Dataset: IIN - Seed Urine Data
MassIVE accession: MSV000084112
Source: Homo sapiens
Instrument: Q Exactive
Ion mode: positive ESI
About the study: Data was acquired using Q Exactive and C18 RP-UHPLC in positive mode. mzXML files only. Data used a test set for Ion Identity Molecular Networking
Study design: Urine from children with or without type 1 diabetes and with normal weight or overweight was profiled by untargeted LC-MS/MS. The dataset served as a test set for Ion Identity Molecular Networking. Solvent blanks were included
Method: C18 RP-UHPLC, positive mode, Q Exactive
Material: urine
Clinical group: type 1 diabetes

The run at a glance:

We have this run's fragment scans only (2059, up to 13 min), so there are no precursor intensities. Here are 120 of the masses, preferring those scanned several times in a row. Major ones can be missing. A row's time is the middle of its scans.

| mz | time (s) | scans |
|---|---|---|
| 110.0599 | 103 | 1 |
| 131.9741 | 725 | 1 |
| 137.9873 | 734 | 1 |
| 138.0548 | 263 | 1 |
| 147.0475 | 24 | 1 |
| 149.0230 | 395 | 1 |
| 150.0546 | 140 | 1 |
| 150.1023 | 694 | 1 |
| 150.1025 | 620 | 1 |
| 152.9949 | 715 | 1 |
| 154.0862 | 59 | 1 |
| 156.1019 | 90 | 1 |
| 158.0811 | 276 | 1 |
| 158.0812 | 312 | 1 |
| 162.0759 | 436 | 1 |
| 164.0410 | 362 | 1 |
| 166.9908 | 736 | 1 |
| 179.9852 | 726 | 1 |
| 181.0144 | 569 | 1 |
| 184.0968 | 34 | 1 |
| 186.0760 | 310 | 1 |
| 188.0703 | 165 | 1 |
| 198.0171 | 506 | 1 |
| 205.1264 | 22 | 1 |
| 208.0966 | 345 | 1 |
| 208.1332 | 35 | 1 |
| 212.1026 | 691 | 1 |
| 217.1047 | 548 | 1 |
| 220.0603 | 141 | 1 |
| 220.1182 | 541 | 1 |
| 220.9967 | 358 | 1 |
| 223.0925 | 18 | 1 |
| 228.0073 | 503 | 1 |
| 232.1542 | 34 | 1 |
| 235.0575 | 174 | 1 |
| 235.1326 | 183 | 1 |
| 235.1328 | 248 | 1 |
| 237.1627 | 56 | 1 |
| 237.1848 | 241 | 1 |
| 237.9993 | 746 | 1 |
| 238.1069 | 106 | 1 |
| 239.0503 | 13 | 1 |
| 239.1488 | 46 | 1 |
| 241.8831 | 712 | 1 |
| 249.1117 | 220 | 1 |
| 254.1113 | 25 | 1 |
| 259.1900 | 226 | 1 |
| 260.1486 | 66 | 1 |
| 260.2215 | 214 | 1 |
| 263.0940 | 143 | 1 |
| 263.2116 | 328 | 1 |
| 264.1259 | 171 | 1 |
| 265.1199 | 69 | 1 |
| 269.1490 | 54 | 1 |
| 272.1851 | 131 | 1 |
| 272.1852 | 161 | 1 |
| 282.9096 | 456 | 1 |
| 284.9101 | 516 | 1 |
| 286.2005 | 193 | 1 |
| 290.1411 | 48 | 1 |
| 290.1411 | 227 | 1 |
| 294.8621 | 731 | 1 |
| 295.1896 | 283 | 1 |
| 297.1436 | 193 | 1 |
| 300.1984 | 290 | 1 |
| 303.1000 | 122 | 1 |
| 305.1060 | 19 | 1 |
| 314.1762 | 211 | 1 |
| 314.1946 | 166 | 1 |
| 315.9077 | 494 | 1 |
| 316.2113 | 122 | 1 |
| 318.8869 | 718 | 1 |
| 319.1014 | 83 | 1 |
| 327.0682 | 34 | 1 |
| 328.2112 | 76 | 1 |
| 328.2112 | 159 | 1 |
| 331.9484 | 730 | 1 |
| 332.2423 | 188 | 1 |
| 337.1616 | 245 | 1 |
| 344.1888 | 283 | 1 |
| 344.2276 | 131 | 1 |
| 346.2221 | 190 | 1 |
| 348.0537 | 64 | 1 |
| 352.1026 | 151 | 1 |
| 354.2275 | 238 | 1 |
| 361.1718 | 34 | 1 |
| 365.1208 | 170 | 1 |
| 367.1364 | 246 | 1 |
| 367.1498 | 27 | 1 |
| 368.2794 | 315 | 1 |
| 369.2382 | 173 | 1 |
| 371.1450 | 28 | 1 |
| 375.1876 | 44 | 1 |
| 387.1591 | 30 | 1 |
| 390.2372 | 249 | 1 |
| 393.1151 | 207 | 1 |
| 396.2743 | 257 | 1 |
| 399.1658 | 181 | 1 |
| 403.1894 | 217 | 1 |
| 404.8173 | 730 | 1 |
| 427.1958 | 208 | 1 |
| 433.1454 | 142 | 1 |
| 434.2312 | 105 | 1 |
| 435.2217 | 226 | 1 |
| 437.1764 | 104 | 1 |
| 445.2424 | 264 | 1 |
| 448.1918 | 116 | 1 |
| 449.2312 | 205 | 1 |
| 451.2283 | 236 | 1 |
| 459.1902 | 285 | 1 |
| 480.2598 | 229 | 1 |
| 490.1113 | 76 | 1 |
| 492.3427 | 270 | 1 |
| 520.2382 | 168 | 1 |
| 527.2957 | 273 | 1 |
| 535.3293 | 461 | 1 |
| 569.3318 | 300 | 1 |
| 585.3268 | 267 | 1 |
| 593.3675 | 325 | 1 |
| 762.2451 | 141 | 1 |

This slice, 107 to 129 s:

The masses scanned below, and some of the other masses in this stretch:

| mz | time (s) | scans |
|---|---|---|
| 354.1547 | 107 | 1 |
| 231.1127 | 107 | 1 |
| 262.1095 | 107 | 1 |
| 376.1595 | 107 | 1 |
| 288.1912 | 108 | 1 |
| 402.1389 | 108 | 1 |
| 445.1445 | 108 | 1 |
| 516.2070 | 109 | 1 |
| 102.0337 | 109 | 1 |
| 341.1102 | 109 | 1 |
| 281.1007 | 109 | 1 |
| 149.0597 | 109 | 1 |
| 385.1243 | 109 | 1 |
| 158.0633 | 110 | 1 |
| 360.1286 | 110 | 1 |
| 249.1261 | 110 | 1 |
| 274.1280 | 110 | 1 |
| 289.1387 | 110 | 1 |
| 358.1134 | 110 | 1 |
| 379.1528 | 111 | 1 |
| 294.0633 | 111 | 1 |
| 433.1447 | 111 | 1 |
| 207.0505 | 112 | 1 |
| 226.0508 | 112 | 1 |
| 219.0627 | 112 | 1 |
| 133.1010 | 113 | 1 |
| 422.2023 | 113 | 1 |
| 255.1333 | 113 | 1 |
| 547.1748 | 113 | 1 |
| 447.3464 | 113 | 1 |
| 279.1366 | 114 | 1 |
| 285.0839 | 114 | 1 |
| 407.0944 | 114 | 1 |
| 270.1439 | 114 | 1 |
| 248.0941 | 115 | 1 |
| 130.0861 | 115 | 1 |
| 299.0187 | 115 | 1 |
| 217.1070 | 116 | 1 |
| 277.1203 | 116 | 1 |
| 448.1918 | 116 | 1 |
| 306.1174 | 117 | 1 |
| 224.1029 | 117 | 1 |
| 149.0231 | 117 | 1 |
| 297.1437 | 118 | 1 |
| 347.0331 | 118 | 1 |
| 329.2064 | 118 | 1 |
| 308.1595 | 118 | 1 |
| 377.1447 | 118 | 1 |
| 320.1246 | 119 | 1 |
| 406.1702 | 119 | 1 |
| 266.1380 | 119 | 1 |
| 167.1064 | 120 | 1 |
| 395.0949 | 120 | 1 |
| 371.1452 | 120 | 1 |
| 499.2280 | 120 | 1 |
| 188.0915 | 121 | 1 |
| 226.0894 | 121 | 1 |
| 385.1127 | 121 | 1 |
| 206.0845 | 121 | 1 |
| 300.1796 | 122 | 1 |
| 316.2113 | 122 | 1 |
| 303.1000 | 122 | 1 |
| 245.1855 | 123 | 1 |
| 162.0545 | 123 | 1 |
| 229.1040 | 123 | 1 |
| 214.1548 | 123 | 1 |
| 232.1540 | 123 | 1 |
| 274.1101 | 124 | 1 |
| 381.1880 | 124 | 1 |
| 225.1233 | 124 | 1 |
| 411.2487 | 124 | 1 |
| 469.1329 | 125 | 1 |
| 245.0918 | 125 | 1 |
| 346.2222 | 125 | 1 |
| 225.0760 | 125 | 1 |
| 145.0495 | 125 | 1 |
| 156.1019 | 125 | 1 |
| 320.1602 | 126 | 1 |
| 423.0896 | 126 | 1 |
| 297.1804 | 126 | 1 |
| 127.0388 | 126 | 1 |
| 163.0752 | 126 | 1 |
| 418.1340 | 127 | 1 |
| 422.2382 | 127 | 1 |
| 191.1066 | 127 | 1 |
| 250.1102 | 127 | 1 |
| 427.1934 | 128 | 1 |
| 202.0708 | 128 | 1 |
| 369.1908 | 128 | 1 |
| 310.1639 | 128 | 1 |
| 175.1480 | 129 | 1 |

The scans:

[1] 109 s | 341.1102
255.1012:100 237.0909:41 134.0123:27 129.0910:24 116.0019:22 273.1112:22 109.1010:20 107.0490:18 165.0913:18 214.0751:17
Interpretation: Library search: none. No formula scored well. Small ions: 129.0910 C7H13O2+, 109.1010 C8H13+.

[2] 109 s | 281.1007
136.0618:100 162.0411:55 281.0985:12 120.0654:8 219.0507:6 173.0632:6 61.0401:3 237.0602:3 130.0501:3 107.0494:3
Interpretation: [M+H]+ of C10H12N6O4; best candidate, uncertain: 3-hydroxy-2-(7H-purin-6-ylcarbamoylamino)butanoic acid, CC(O)C(NC(=O)Nc1ncnc2nc[nH]c12)C(=O)O. Estimated probability 0.64.
Assigned peaks: 120.0654 C4H10NO3+ (loss of C6H3N5O); 136.0618 C5H6N5+ (loss of C5H7NO4); 162.0411 C6H4N5O+ (loss of C4H9NO3); 219.0507 C9H7N4O3+ (loss of CH6N2O); 281.0985 C10H13N6O4+ precursor
Ranked candidates for C10H12N6O4 [M+H]+: 3-hydroxy-2-(7H-purin-6-ylcarbamoylamino)butanoic acid, CC(O)C(NC(=O)Nc1ncnc2nc[nH]c12)C(=O)O: 0.64; none of these: 0.36

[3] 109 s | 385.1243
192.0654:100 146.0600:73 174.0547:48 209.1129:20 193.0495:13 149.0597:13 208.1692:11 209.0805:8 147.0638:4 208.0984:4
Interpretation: C16H21N2O9+; most likely C16H17NO9 as [M+NH4]+. No structure assigned. Estimated probability 0.87. Likely class: Organooxygen compounds.
Assigned peaks: 146.0600 C9H8NO+; 149.0597 C9H9O2+; 174.0547 C10H8NO2+; 192.0654 C10H10NO3+ (loss of C6H11NO6); 193.0495 C10H9O4+ (loss of C6H12N2O5); 209.0805 C11H13O4+ (loss of C5H8N2O5)

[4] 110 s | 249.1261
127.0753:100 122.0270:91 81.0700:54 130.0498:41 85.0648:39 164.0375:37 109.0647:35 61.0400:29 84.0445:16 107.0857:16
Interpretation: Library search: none. Formula candidates: C10H21N2O3S+, score 0.76. Top candidate: [M+H]+ of C10H20N2O3S. If C10H21N2O3S+: assigned product ions: 164.0375 C5H10NO3S+, 130.0498 C5H8NO3+, 127.0753 C7H11O2+, 122.0270 C3H8NO2S+, 109.0647 C7H9O+, 107.0857 C8H11+, 85.0648 C5H9O+, 84.0445 C4H6NO+, 81.0700 C6H9+.

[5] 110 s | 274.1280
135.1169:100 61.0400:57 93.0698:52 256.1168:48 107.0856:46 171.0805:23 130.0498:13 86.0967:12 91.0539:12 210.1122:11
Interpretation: Tentative composition C12H20NO6+. Estimated probability 0.83.
Assigned peaks: 86.0967 C5H12N+ (loss of C7H8O6); 91.0539 C7H7+ (loss of C5H13NO6); 93.0698 C7H9+ (loss of C5H11NO6); 107.0856 C8H11+ (loss of C4H9NO6); 130.0498 C5H8NO3+ (loss of C7H12O3); 135.1169 C10H15+ (loss of C2H5NO6); 210.1122 C11H16NO3+ (loss of CH2O2 + H2O); 256.1168 C12H18NO5+ (loss of H2O)

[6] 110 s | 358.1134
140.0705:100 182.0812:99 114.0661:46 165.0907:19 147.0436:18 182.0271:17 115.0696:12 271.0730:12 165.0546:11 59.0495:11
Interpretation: Tentative composition C15H20NO9+. This ion alone may not settle the call. Estimated probability 0.88.
Assigned peaks: 59.0495 C3H7O+; 140.0705 C7H10NO2+; 147.0436 C9H7O2+; 165.0546 C9H9O3+ (loss of C6H11NO6); 165.0907 C10H13O2+ (loss of C5H7NO7); 182.0812 C9H12NO3+ (loss of C6H8O6)

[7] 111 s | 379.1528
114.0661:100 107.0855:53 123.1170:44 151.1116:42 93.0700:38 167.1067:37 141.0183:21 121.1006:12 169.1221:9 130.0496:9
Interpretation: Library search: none. No formula scored well. Small ions: 151.1116 C10H15O+, 130.0496 C5H8NO3+, 123.1170 C9H15+, 121.1006 C9H13+, 114.0661 C4H8N3O+, 107.0855 C8H11+, 93.0700 C7H9+.

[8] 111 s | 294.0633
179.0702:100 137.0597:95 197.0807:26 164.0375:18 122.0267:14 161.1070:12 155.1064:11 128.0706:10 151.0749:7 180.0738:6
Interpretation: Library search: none. Formula candidates: C13H13ClN3O3+, score 0.13. Small ions: 161.1070 C10H13N2+, 128.0706 C6H10NO2+.

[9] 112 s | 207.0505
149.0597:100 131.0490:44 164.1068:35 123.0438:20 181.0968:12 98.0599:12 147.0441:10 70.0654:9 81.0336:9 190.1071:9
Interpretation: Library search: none. No formula scored well.

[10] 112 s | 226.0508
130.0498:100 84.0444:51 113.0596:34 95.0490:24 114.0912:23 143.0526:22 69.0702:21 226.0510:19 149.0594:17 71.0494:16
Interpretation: C8H13NNaO3S+; most likely C8H13NO3S as [M+Na]+. No structure assigned. Estimated probability 0.85. Likely class: Carboxylic acids and derivatives. This ion alone may not settle the call.
Assigned peaks: 69.0702 C5H9+ (loss of C3H4NNaO3S); 71.0494 C4H7O+ (loss of C4H6NNaO2S); 84.0444 C4H6NO+ (loss of C4H7NaO2S); 95.0490 C6H7O+ (loss of C2H6NNaO2S); 113.0596 C6H9O2+ (loss of C2H4NNaOS); 114.0912 C6H12NO+ (loss of C2HNaO2S); 130.0498 C5H8NO3+ (loss of C3H5NaS); 143.0526 C7H11OS+ (loss of CH2NNaO2); 226.0510 C8H13NNaO3S+ precursor

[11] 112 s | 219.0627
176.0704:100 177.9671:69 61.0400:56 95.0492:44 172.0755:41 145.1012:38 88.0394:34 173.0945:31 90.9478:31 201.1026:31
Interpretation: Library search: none. No formula scored well. Small ions: 95.0492 C6H7O+, 88.0394 C3H6NO2+.

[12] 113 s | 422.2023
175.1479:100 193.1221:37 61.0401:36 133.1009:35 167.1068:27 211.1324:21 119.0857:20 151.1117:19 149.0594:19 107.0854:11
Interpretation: C18H32NO10+; most likely C18H28O10 as [M+NH4]+. No structure assigned. A better scan would help confirm this. Estimated probability 0.89.
Assigned peaks: 107.0854 C8H11+; 119.0857 C9H11+; 133.1009 C10H13+; 149.0594 C9H9O2+; 151.1117 C10H15O+; 167.1068 C10H15O2+; 175.1479 C13H19+; 193.1221 C12H17O2+; 211.1324 C12H19O3+

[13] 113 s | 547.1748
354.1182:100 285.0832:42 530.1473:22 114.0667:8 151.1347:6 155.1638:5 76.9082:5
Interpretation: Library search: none. Formula candidates: C26H31N2O9S+, score 0.16. Mass differences fit NH3 to 530.1473.

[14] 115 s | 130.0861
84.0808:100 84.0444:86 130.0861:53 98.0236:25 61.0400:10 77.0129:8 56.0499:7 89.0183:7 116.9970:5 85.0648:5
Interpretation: C6H12NO2+; most likely C6H11NO2 as [M+H]+. No structure assigned. Estimated probability 0.79.
Assigned peaks: 56.0499 C3H6N+ (loss of C3H6O2); 84.0444 C4H6NO+ (loss of C2H6O); 84.0808 C5H10N+ (loss of CH2O2); 85.0648 C5H9O+ (loss of CH3NO); 130.0861 C6H12NO2+ precursor

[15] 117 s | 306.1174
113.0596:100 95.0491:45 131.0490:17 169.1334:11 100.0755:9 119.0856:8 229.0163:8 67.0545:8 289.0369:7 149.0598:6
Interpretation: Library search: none. Formula candidates: C12H20NO8+, score 0.77. If C12H20NO8+: fragment formulas: 149.0598 C9H9O2+, 131.0490 C9H7O+, 119.0856 C9H11+, 113.0596 C6H9O2+, 95.0491 C6H7O+, 67.0545 C5H7+.

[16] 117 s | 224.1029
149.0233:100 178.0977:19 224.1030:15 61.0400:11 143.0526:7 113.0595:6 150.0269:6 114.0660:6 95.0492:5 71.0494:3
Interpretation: Formula C10H13N3O3 ([M+H]+), rings plus double bonds: 6. No structure assigned.
Assigned peaks: 95.0492 C6H7O+ (loss of C4H7N3O2); 113.0595 C6H9O2+ (loss of C4H5N3O); 114.0660 C4H8N3O+ (loss of C6H6O2); 149.0233 C8H5O3+ (loss of C2H9N3); 178.0977 C9H12N3O+ (loss of CH2O2); 224.1030 C10H14N3O3+ precursor

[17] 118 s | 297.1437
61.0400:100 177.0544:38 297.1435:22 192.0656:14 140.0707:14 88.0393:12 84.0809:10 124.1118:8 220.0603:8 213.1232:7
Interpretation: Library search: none. Formula candidates: C14H21N2O5+, score 0.62. Top candidate: [M+H]+ of C14H20N2O5. If C14H21N2O5+: peaks explained: 220.0603 C11H10NO4+, 213.1232 C10H17N2O3+, 192.0656 C10H10NO3+, 177.0544 C10H9O3+, 140.0707 C7H10NO2+, 124.1118 C8H14N+, 88.0393 C3H6NO2+, 84.0809 C5H10N+.

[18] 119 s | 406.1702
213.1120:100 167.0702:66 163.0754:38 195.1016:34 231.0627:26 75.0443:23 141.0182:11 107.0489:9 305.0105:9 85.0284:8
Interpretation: C17H28NO10+; most likely C17H24O10 as [M+NH4]+. No structure assigned. Estimated probability 0.99.
Assigned peaks: 75.0443 C3H7O2+; 85.0284 C4H5O2+; 107.0489 C7H7O+; 141.0182 C6H5O4+; 163.0754 C10H11O2+; 167.0702 C9H11O3+; 195.1016 C11H15O3+; 213.1120 C11H17O4+ (loss of C6H11NO6)

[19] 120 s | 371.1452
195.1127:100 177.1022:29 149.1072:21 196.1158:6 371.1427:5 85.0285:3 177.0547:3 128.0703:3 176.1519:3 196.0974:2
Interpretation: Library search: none. No formula scored well. Mass differences fit C6H8O6 to 195.1127. Small ions: 149.1072 C9H13N2+.

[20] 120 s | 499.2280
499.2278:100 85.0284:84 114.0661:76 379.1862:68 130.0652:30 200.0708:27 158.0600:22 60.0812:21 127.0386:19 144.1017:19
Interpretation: C23H35N2O10+; most likely C23H34N2O10 as [M+H]+. No structure assigned. Estimated probability 0.83.
Assigned peaks: 60.0812 C3H10N+; 85.0284 C4H5O2+; 127.0386 C6H7O3+; 130.0652 C9H8N+; 144.1017 C7H14NO2+; 158.0600 C10H8NO+; 200.0708 C12H10NO2+; 379.1862 C19H27N2O6+ (loss of C4H8O4); 499.2278 C23H35N2O10+ precursor
Ranked candidates for C23H34N2O10 [M+H]+: C[N+](C)(C)CC(CC(=O)[O-])OC(=O)CCC(=O)c1ccccc1NC1OC(CO)C(O)C(O)C1O (in silico): 0.15; none of these: 0.85

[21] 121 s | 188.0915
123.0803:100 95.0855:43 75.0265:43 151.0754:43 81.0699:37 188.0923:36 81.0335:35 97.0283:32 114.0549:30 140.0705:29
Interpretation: C8H14NO4+; most likely C8H13NO4 as [M+H]+. No structure assigned. Estimated probability 0.81.
Assigned peaks: 81.0335 C5H5O+ (loss of C3H9NO3); 81.0699 C6H9+ (loss of C2H5NO4); 95.0855 C7H11+ (loss of CH3NO4); 97.0283 C5H5O2+ (loss of C3H9NO2); 114.0549 C5H8NO2+ (loss of C3H6O2); 140.0705 C7H10NO2+ (loss of CH4O2); 188.0923 C8H14NO4+ precursor

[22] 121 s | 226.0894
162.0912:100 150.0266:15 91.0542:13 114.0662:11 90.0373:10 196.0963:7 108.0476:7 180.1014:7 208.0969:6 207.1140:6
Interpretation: Tentative composition C11H16NO2S+. Estimated probability 0.51.
Assigned peaks: 90.0373 C3H8NS+ (loss of C8H8O2); 91.0542 C7H7+ (loss of C4H9NO2S); 108.0476 C3H10NOS+ (loss of C8H6O); 162.0912 C10H12NO+ (loss of CH4OS); 180.1014 C10H14NO2+ (loss of CH2S)

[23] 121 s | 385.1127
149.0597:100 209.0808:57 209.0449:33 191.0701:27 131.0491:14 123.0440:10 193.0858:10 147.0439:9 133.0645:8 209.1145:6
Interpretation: The ion is C17H21O10+. Estimated probability 0.99.
Assigned peaks: 123.0440 C7H7O2+; 131.0491 C9H7O+; 133.0645 C9H9O+; 147.0439 C9H7O2+; 149.0597 C9H9O2+; 191.0701 C11H11O3+ (loss of C6H10O7); 193.0858 C11H13O3+ (loss of C6H8O7); 209.0449 C10H9O5+ (loss of C7H12O5); 209.0808 C11H13O4+ (loss of C6H8O6)

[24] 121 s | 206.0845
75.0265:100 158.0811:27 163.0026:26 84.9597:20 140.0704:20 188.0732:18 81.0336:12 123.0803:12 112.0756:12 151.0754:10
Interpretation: C8H16NO3S+; most likely C8H15NO3S as [M+H]+. No structure assigned. Estimated probability 0.99.
Assigned peaks: 75.0265 C3H7S+ (loss of C5H9NO3); 81.0336 C5H5O+; 112.0756 C6H10NO+ (loss of C2H6O2S); 123.0803 C8H11O+; 140.0704 C7H10NO2+; 158.0811 C7H12NO3+ (loss of CH4S); 188.0732 C8H14NO2S+ (loss of H2O)

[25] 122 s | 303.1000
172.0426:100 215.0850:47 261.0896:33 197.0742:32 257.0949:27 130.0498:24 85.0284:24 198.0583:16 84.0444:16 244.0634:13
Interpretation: C12H19N2O5S+; most likely C12H18N2O5S as [M+H]+. No structure assigned. Estimated probability 0.88. Likely class: Carboxylic acids and derivatives.
Assigned peaks: 84.0444 C4H6NO+; 85.0284 C4H5O2+; 130.0498 C5H8NO3+ (loss of C7H11NO2S); 172.0426 C7H10NO2S+ (loss of C5H9NO3); 197.0742 C9H13N2OS+ (loss of C3H6O4); 198.0583 C9H12NO2S+ (loss of C3H7NO3); 215.0850 C9H15N2O2S+ (loss of C3H4O3); 244.0634 C10H14NO4S+ (loss of C2H5NO); 257.0949 C11H17N2O3S+ (loss of CH2O2); 261.0896 C10H17N2O4S+ (loss of C2H2O)

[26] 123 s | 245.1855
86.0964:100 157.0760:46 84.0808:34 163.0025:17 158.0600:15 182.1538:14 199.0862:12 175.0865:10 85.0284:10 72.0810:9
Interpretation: C12H25N2O3+; most likely C12H24N2O3 as [M+H]+. No structure assigned. Estimated probability 0.82. Likely class: Carboxylic acids and derivatives.
Assigned peaks: 72.0810 C4H10N+ (loss of C8H15NO3); 84.0808 C5H10N+ (loss of C7H15NO3); 85.0284 C4H5O2+ (loss of C8H20N2O); 86.0964 C5H12N+ (loss of C7H13NO3); 182.1538 C11H20NO+ (loss of CH5NO2)

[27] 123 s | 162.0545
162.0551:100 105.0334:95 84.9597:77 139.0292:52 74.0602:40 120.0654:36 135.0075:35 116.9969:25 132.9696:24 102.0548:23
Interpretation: Tentative composition C9H8NO2+.

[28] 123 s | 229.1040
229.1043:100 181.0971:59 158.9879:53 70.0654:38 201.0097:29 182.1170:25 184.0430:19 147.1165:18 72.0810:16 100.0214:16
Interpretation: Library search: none. No formula scored well.

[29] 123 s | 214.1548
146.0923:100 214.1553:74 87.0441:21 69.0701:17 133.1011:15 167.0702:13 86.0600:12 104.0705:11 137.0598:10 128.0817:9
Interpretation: C10H20N3O2+; most likely C10H19N3O2 as [M+H]+. No structure assigned. Estimated probability 0.94.
Assigned peaks: 69.0701 C5H9+ (loss of C5H11N3O2); 86.0600 C4H8NO+ (loss of C6H12N2O); 87.0441 C4H7O2+ (loss of C6H13N3); 104.0705 C4H10NO2+ (loss of C6H10N2); 128.0817 C5H10N3O+ (loss of C5H10O); 146.0923 C5H12N3O2+ (loss of C5H8); 214.1553 C10H20N3O2+ precursor
Ranked candidates for C10H19N3O2 [M+H]+: CC(C)=CCNC(N)=NCCCC(=O)O: 0.21; N-(3-carboxypropyl)-N-(3-methyl-2-butenyl) guanidine, CC(C)=CCN(CCCC(=O)O)C(=N)N: 0.10; CC(C)=CCOC(=O)CCCN=C(N)N (in silico): 0.06; none of these: 0.63

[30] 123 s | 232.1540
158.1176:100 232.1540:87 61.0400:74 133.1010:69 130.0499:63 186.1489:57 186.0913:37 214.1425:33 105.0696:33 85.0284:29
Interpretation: The ion is C11H22NO4+. Estimated probability 1.00. Likely class: Carboxylic acids and derivatives.
Assigned peaks: 85.0284 C4H5O2+ (loss of C7H17NO2); 105.0696 C8H9+; 130.0499 C5H8NO3+ (loss of C6H14O); 133.1010 C10H13+; 158.1176 C8H16NO2+ (loss of C3H6O2); 186.1489 C10H20NO2+ (loss of CH2O2); 232.1540 C11H22NO4+ precursor

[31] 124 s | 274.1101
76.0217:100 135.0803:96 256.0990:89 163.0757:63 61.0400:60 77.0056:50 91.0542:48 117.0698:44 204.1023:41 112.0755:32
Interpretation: Tentative composition C12H20NO4S+. Estimated probability 0.76.
Assigned peaks: 76.0217 C2H6NS+ (loss of C10H14O4); 77.0056 C2H5OS+ (loss of C10H15NO3); 91.0542 C7H7+ (loss of C5H13NO4S); 112.0755 C6H10NO+ (loss of C6H10O3S); 117.0698 C9H9+; 135.0803 C9H11O+ (loss of C3H9NO3S); 163.0757 C10H11O2+; 204.1023 C12H14NO2+; 256.0990 C12H18NO3S+ (loss of H2O)

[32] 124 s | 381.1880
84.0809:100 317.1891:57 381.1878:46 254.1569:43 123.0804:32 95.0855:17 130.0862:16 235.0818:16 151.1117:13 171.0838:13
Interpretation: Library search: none. Formula candidates: C16H33N2O4S2+, score 0.16. Small ions: 151.1117 C10H15O+, 130.0862 C6H12NO2+, 123.0804 C8H11O+, 95.0855 C7H11+, 84.0809 C5H10N+. Possible markers: 84.0809 (lysine or pipecolate immonium).

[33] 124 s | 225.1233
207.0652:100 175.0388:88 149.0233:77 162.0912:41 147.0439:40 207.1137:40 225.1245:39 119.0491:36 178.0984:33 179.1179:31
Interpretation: C11H17N2O3+; most likely C11H16N2O3 as [M+H]+. No structure assigned.

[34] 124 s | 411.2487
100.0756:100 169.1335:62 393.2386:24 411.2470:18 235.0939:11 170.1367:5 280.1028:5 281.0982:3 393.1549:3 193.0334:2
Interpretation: Tentative composition C21H35N2O6+. Estimated probability 0.53.
Assigned peaks: 100.0756 C5H10NO+; 169.1335 C9H17N2O+; 393.2386 C21H33N2O5+ (loss of H2O); 411.2470 C21H35N2O6+ precursor

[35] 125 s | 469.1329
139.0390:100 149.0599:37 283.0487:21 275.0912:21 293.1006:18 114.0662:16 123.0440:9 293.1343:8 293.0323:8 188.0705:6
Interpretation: The ion is C21H25O12+. Estimated probability 0.97.
Assigned peaks: 123.0440 C7H7O2+; 139.0390 C7H7O3+; 149.0599 C9H9O2+; 275.0912 C15H15O5+ (loss of C6H10O7); 293.1006 C15H17O6+ (loss of C6H8O6)

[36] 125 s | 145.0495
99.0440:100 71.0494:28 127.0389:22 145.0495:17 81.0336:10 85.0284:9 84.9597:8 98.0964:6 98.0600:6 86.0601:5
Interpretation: The ion is C6H9O4+. Estimated probability 1.00.
Assigned peaks: 71.0494 C4H7O+ (loss of C2H2O3); 81.0336 C5H5O+ (loss of CH2O2 + H2O); 85.0284 C4H5O2+ (loss of C2H4O2); 99.0440 C5H7O2+ (loss of CH2O2); 127.0389 C6H7O3+ (loss of H2O); 145.0495 C6H9O4+ precursor

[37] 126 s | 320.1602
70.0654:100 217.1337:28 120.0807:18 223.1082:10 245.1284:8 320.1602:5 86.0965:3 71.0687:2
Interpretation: Likely Pro-Phe-Gly, O=C(O)CNC(=O)C(Cc1ccccc1)NC(=O)C1CCCN1 or a close isomer (C16H21N3O4, [M+H]+). Estimated probability 0.78. Likely class: Polypeptides.
Assigned peaks: 70.0654 C4H8N+; 120.0807 C8H10N+; 217.1337 C13H17N2O+ (loss of C3H5NO3); 223.1082 C11H15N2O3+ (loss of C5H7NO); 245.1284 C14H17N2O2+ (loss of C2H5NO2); 320.1602 C16H22N3O4+ precursor

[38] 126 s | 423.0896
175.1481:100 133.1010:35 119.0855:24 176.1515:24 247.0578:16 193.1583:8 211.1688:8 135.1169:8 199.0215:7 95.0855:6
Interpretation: [M+Na]+ of C17H20O11; a weak lead is Sinapic acid glucuronide, COc1cc(C=CC(=O)O)cc(OC)c1OC1OC(C(=O)O)C(O)C(O)C1O or something close to it. This ion alone may not settle the call. Estimated probability 0.51.
Assigned peaks: 95.0855 C7H11+; 119.0855 C9H11+; 133.1010 C10H13+; 135.1169 C10H15+; 199.0215 C6H8NaO6+; 247.0578 C11H12NaO5+ (loss of C6H8O6)

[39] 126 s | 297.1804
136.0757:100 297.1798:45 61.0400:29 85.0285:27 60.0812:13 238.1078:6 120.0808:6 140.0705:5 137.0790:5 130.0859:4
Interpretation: Tentative composition C15H25N2O4+. This ion alone may not settle the call. Estimated probability 0.76.
Assigned peaks: 60.0812 C3H10N+; 85.0285 C4H5O2+; 120.0808 C8H10N+ (loss of C7H15NO4); 130.0859 C6H12NO2+ (loss of C9H13NO2); 136.0757 C8H10NO+ (loss of C7H15NO3); 140.0705 C7H10NO2+ (loss of C8H15NO2); 238.1078 C12H16NO4+ (loss of C3H9N); 297.1798 C15H25N2O4+ precursor

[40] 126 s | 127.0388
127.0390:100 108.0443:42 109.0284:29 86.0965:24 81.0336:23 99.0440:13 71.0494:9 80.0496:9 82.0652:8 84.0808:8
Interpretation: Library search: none. No formula scored well. Mass differences fit H2O to 109.0284, CO to 99.0440, CH2O2 to 81.0336. Small ions: 109.0284 C6H5O2+, 99.0440 C5H7O2+, 81.0336 C5H5O+, 71.0494 C4H7O+.

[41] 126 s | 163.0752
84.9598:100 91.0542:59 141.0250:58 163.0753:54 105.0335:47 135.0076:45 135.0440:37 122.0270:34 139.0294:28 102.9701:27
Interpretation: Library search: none. No formula scored well. Mass differences fit C2H4 to 135.0440. Small ions: 91.0542 C7H7+. Possible markers: 91.0542 (benzyl or tropylium).

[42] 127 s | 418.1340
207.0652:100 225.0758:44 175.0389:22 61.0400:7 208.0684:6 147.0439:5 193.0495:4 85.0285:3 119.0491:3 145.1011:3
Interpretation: Comes out with scan 38, and together they fit one molecule, C17H20O11, as [M+Na]+ there and [M+NH4]+ here. [M+NH4]+ of C17H20O11; a weak lead is Sinapic acid glucuronide, COc1cc(C=CC(=O)O)cc(OC)c1OC1OC(C(=O)O)C(O)C(O)C1O or something close to it. Estimated probability 0.52. Likely class: Organooxygen compounds.
Assigned peaks: 147.0439 C9H7O2+; 175.0389 C10H7O3+; 193.0495 C10H9O4+; 207.0652 C11H11O4+; 225.0758 C11H13O5+ (loss of C6H11NO6)
Ranked candidates for C17H20O11 [M+NH4]+: Sinapic acid glucuronide, COc1cc(C=CC(=O)O)cc(OC)c1OC1OC(C(=O)O)C(O)C(O)C1O: 0.11; none of these: 0.89

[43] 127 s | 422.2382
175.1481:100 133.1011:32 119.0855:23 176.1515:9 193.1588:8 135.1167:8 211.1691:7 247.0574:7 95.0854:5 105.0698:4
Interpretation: C19H36NO9+; most likely C19H32O9 as [M+NH4]+. No structure assigned. Estimated probability 0.80.
Assigned peaks: 95.0854 C7H11+; 105.0698 C8H9+; 119.0855 C9H11+; 133.1011 C10H13+; 135.1167 C10H15+; 175.1481 C13H19+; 193.1588 C13H21O+; 211.1691 C13H23O2+

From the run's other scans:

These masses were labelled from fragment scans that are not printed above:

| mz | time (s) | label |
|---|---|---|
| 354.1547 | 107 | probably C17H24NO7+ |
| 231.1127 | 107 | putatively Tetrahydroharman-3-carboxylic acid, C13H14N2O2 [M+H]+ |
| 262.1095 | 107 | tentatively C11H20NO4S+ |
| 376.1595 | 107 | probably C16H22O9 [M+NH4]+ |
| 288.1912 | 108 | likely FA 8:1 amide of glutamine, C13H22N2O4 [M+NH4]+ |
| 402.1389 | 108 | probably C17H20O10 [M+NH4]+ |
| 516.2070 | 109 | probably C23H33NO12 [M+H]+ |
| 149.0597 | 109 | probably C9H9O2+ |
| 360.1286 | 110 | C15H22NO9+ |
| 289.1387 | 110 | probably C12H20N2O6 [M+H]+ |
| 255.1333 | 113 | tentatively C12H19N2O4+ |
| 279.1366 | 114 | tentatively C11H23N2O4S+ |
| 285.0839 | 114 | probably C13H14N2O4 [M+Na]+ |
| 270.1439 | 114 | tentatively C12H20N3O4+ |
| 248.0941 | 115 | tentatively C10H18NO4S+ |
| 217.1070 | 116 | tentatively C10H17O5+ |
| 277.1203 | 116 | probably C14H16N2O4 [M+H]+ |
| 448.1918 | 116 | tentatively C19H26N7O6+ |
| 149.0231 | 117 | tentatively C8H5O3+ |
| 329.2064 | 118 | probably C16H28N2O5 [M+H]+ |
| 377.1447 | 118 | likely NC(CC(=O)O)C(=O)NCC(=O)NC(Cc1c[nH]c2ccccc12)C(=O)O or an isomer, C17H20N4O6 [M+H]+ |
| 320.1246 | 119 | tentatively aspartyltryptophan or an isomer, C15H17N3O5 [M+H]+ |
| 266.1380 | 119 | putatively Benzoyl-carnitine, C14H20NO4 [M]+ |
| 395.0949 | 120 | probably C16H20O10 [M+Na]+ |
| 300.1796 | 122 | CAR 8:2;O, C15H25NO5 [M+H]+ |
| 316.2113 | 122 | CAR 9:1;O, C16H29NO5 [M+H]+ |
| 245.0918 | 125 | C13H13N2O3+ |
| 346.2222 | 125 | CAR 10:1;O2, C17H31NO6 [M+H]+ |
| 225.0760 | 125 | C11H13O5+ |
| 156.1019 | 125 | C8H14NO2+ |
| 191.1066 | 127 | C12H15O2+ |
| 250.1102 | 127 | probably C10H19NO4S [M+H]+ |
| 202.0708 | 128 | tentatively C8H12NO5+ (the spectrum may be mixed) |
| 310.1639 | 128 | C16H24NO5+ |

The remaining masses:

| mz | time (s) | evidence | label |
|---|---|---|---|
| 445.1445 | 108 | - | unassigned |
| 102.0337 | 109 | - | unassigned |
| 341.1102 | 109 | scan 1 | unassigned |
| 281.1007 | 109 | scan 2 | tentatively 3-hydroxy-2-(7H-purin-6-ylcarbamoylamino)butanoic acid, C10H12N6O4 [M+H]+ |
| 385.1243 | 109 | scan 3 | probably C16H17NO9 [M+NH4]+ |
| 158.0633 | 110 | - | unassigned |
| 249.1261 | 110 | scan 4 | unassigned |
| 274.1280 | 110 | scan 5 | tentatively C12H20NO6+ |
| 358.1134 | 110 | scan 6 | tentatively C15H20NO9+ |
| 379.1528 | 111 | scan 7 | unassigned |
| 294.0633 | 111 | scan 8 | unassigned |
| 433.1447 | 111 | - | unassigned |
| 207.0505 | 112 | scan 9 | unassigned |
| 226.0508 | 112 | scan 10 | probably C8H13NO3S [M+Na]+ |
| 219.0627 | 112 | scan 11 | unassigned |
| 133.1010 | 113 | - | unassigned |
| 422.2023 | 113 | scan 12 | probably C18H28O10 [M+NH4]+ |
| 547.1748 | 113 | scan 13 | unassigned |
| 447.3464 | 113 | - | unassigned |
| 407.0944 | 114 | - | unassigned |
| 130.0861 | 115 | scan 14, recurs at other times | probably C6H11NO2 [M+H]+ (perhaps background, or a peak's tail) |
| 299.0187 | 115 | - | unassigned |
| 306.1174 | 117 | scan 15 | unassigned |
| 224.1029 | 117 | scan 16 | probably C10H13N3O3 [M+H]+ |
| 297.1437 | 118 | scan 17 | unassigned |
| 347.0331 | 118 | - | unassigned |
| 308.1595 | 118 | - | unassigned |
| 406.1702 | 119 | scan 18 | probably C17H24O10 [M+NH4]+ |
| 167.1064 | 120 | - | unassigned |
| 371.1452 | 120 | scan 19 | unassigned |
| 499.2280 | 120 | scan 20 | probably C23H34N2O10 [M+H]+ |
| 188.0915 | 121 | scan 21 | probably C8H13NO4 [M+H]+ |
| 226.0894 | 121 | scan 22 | tentatively C11H16NO2S+ |
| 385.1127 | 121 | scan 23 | C17H21O10+ |
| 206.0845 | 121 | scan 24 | probably C8H15NO3S [M+H]+ |
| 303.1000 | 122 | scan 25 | probably C12H18N2O5S [M+H]+ |
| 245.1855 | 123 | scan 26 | probably C12H24N2O3 [M+H]+ |
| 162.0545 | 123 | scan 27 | tentatively C9H8NO2+ |
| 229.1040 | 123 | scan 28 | unassigned |
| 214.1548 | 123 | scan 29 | probably C10H19N3O2 [M+H]+ |
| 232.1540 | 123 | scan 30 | C11H22NO4+ |
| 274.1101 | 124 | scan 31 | tentatively C12H20NO4S+ |
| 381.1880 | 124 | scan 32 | unassigned |
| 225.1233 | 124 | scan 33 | probably C11H16N2O3 [M+H]+ |
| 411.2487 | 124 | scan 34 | tentatively C21H35N2O6+ |
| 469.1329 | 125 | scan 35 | C21H25O12+ |
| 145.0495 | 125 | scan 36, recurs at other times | C6H9O4+ (perhaps background, or a peak's tail) |
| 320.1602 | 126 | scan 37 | likely Pro-Phe-Gly or an isomer, C16H21N3O4 [M+H]+ |
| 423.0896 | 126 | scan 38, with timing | probably [M+Na]+ of the molecule that gives 418.1340 (tentatively Sinapic acid glucuronide or an isomer) |
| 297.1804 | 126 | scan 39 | tentatively C15H25N2O4+ |
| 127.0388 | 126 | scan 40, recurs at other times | unassigned (perhaps background, or a peak's tail) |
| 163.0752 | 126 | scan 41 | unassigned |
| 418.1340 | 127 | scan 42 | tentatively Sinapic acid glucuronide or an isomer, C17H20O11 [M+NH4]+ |
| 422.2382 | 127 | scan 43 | probably C19H32O9 [M+NH4]+ |
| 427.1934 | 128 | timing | probably [M+Na]+ of the molecule that gives 422.2382 (C19H32O9) |
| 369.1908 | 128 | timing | probably [M+H-2H2O]+ of the molecule that gives 422.2382 (C19H32O9) |
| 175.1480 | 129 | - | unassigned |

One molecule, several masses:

- At 127 s, 2 masses probably come from one molecule, tentatively Sinapic acid glucuronide or an isomer (C17H20O11): 418.1340 [M+NH4]+ and 423.0896 [M+Na]+.
- At 127 s, 3 masses probably come from one molecule, C19H32O9: 422.2382 [M+NH4]+, 427.1934 [M+Na]+ and 369.1908 [M+H-2H2O]+.